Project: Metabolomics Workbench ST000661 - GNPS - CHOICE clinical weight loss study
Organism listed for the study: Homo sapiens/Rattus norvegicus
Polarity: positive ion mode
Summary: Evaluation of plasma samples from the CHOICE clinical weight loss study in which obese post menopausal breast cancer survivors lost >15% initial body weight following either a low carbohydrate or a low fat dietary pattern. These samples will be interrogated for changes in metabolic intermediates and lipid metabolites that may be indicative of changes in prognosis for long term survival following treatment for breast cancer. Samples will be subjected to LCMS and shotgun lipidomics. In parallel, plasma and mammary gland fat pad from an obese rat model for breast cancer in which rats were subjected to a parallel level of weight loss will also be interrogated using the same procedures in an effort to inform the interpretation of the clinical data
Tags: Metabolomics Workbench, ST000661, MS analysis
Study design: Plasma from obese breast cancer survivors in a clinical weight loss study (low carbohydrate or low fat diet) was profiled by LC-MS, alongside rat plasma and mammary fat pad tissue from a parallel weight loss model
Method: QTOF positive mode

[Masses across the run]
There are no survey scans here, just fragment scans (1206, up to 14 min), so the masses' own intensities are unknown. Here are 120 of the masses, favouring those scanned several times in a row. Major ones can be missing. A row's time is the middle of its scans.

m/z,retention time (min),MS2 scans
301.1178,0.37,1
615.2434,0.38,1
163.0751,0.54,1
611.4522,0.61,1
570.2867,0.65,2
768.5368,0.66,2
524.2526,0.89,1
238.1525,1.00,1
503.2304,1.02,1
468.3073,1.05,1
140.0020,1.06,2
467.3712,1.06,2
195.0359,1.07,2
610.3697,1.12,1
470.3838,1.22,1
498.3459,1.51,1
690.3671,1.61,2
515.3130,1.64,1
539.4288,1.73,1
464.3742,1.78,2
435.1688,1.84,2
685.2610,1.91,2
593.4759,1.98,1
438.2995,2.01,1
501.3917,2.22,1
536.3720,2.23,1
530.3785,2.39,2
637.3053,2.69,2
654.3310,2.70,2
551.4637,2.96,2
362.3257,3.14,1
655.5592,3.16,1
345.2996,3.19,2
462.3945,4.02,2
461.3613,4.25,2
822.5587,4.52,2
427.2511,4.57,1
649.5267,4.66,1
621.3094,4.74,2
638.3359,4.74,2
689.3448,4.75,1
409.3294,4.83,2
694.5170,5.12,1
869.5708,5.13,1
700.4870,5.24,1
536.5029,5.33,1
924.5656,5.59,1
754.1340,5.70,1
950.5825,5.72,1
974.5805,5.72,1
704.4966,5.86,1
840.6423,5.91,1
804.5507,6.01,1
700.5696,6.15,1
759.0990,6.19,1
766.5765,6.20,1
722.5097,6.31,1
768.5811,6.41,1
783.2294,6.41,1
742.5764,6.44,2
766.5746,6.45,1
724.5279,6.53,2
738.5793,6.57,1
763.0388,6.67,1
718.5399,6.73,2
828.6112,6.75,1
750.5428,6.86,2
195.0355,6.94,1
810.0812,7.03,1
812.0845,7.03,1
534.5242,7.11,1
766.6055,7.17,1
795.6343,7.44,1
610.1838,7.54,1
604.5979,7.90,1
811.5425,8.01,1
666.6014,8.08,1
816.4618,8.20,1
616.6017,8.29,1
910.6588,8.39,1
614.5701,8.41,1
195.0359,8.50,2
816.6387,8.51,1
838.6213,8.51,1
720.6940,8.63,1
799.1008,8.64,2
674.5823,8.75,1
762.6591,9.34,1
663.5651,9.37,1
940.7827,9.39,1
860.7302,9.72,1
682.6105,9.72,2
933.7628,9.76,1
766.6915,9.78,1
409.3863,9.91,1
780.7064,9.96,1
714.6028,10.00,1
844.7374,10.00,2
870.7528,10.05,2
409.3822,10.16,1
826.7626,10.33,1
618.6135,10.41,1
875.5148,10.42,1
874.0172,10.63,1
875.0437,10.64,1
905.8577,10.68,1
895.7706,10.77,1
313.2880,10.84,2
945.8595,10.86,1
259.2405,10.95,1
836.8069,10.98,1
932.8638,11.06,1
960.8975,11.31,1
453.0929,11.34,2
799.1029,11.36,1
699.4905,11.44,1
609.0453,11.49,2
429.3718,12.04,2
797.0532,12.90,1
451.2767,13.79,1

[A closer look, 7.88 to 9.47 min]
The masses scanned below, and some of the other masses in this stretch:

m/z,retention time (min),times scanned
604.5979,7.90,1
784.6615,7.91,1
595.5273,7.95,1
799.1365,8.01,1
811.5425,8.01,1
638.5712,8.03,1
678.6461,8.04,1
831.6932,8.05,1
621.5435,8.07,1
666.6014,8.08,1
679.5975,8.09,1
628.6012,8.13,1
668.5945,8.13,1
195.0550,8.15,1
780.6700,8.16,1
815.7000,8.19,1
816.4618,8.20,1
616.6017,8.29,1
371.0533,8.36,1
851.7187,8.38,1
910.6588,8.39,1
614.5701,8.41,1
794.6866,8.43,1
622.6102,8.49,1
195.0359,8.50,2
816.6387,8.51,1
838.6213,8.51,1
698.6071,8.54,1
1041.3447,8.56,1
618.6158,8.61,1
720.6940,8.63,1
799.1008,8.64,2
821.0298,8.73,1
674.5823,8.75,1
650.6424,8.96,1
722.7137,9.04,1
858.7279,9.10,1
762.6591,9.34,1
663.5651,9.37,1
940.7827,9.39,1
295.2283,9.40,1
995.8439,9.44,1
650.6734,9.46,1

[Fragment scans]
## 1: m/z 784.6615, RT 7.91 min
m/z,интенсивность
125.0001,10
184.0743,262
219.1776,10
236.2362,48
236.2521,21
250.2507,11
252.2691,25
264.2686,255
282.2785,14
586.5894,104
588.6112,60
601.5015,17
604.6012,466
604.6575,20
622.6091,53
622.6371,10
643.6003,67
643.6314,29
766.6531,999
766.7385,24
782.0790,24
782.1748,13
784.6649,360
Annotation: Ion formula probably C46H90NO8+. A better scan would help confirm this.

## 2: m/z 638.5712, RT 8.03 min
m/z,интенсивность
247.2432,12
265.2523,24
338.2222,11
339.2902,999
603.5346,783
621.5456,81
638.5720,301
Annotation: Fragments are those of a diacylglycerol. Mass fits DG 18:1_18:1, C39H72O5, as [M+NH4]+.
Peaks: 339.2902 C21H39O3+; 603.5346 C39H71O4+ (loss of H2O + NH3); 621.5456 C39H73O5+ (loss of NH3); 638.5720 precursor

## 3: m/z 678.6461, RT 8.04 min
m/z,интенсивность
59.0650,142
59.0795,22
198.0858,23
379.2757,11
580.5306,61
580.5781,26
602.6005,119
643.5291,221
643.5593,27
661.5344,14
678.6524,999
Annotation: Likely inorganic or metal-containing ion. Estimated probability 0.80.

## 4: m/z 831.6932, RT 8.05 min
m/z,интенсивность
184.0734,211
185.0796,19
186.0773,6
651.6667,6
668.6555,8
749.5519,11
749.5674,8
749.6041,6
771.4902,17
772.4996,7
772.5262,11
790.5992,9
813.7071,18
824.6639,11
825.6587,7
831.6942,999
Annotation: Tentatively the lipid SM 42:1;O3 (C47H95N2O7P, [M+H]+). A better scan would help confirm this. Estimated probability 0.52.
Peaks: 184.0734 C5H15NO4P+; 831.6942 precursor

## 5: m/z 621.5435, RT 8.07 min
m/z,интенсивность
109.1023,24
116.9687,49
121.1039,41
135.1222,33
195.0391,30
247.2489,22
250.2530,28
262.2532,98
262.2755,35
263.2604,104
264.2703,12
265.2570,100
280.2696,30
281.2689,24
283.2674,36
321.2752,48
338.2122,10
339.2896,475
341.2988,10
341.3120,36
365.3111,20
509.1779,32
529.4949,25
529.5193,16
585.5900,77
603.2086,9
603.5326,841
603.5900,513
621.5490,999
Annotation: Elutes with scan 2, and together they fit one molecule, C39H72O5, as [M+NH4]+ there and [M+H]+ here. So this ion is probably C39H73O5+.

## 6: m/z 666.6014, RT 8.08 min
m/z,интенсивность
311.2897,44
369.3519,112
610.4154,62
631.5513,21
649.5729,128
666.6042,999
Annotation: Ion formula probably C41H80NO5+.

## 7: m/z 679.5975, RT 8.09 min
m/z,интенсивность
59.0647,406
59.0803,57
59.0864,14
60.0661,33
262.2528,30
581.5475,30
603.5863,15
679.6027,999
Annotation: Ion formula C41H79N2O5+; adduct and structure open. Another ion of the same compound would help confirm this.

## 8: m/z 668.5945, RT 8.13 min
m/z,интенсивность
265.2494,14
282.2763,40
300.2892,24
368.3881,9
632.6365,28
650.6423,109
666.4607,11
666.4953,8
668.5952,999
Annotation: Likely inorganic or metal-containing ion. A better scan would help confirm this. Estimated probability 0.77.

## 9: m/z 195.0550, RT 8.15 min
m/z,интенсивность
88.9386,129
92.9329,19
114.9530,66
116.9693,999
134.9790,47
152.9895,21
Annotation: Likely inorganic or metal-containing ion. Estimated probability 0.80.

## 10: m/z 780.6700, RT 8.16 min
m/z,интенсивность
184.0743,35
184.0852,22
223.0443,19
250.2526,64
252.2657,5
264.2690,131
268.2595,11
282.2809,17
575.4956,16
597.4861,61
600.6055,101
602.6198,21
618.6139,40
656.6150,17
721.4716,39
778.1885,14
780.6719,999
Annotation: Ion C47H90NO7+, likely [M+H-H2O]+ of C47H91NO8; structure open. A better scan would help confirm this. Estimated probability 0.75.
Peaks: 250.2526 C17H32N+; 264.2690 C18H34N+; 282.2809 C18H36NO+; 575.4956 C36H65NO4+•; 618.6139 C45H78+•; 656.6150 C44H80O3+•; 780.6719 precursor

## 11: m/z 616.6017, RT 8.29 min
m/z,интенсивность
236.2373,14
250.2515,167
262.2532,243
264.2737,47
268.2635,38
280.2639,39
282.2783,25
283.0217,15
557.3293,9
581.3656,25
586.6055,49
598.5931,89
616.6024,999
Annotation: Tentatively the lipid Cer 41:2;O2 (C41H79NO3, [M+H-H2O]+). Estimated probability 0.65.
Peaks: 236.2373 C16H30N+; 262.2532 C18H32N+; 268.2635 C17H34NO+; 280.2639 C18H34NO+; 598.5931 C41H76NO+ (loss of H2O); 616.6024 precursor

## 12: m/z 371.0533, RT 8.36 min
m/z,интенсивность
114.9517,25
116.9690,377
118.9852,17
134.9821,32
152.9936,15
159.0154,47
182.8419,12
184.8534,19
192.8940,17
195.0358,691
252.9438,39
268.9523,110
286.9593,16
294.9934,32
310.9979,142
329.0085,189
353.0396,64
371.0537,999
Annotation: Likely metal adduct ion. Estimated probability 0.78.

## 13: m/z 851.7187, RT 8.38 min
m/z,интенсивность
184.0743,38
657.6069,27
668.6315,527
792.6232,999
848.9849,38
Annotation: Ion formula probably C51H96NO8+. What was isolated is the M+1 isotope of that ion.

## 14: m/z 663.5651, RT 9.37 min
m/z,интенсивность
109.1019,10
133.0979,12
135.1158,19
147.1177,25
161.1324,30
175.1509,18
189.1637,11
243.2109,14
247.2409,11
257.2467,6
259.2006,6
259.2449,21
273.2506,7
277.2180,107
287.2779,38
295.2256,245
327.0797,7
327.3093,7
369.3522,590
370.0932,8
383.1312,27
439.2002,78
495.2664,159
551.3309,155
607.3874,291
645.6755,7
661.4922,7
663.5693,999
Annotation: Ion C45H75O3+, likely [M+H]+ of C45H74O3; structure open.

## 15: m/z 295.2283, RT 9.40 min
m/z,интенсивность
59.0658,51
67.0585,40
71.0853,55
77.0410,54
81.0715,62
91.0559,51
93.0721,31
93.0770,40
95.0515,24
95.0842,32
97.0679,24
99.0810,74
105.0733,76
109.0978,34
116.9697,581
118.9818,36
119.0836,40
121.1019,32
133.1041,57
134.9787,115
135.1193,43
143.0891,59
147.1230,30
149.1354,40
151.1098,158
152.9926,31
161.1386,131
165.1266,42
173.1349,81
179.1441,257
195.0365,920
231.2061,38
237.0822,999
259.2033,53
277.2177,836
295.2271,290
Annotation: Fragments with one fitting formula: 99.0810 C6H11O+, 71.0853 C5H11+.

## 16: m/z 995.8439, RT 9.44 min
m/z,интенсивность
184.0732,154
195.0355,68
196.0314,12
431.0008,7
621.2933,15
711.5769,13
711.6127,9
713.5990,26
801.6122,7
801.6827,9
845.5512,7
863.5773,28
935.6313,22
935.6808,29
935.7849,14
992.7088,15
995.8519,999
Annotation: Ion C59H116N2O7P+, likely [M]+ of C59H116N2O7P; structure open. A better scan would help confirm this. Estimated probability 0.74.
Peaks: 184.0732 C5H15NO4P+; 713.5990 C41H82N2O5P+; 801.6827 C46H94N2O6P+; 935.7849 C57H108O7P+ (loss of C2H8N2); 995.8519 precursor

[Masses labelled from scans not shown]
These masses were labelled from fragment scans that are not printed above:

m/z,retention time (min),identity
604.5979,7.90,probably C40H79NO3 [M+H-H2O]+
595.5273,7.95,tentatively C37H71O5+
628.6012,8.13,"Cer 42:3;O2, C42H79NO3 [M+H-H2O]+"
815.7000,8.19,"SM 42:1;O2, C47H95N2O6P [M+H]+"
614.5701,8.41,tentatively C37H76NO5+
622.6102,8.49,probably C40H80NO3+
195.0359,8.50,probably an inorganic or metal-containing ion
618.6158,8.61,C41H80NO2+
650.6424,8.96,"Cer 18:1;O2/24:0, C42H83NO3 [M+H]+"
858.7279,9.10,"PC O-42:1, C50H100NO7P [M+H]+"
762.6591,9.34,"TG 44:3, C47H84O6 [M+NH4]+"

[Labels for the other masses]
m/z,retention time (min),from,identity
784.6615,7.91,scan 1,tentatively C46H90NO8+
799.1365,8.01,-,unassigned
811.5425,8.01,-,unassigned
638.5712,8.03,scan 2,"DG 18:1_18:1, C39H72O5 [M+NH4]+"
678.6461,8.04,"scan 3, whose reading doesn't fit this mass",unassigned
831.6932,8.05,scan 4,"tentatively SM 42:1;O3, C47H95N2O7P [M+H]+"
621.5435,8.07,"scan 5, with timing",probably [M+H]+ of the molecule that gives 638.5712 (DG 18:1_18:1)
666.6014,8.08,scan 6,tentatively C41H80NO5+
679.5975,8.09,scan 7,probably C41H79N2O5+
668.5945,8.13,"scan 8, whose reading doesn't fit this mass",unassigned
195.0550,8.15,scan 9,probably an inorganic or metal-containing ion
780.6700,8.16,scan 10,probably C47H91NO8 [M+H-H2O]+
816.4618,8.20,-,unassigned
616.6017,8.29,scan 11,"tentatively Cer 41:2;O2, C41H79NO3 [M+H-H2O]+"
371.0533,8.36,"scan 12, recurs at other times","probably a metal adduct ion (perhaps background, or a peak's tail)"
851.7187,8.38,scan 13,perhaps an isotope peak of C51H96NO8+
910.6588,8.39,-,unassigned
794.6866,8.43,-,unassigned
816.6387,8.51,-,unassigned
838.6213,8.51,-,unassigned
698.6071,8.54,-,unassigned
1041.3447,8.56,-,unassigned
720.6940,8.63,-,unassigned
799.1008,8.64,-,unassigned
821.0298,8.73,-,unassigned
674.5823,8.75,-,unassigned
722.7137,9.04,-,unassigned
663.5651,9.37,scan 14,probably C45H74O3 [M+H]+
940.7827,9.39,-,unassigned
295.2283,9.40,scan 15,unassigned
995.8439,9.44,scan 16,probably C59H116N2O7P [M]+
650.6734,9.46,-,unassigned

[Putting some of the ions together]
- At 8.03 min, 2 masses probably come from one molecule, DG 18:1_18:1 (C39H72O5): 638.5712 [M+NH4]+ and 621.5435 [M+H]+.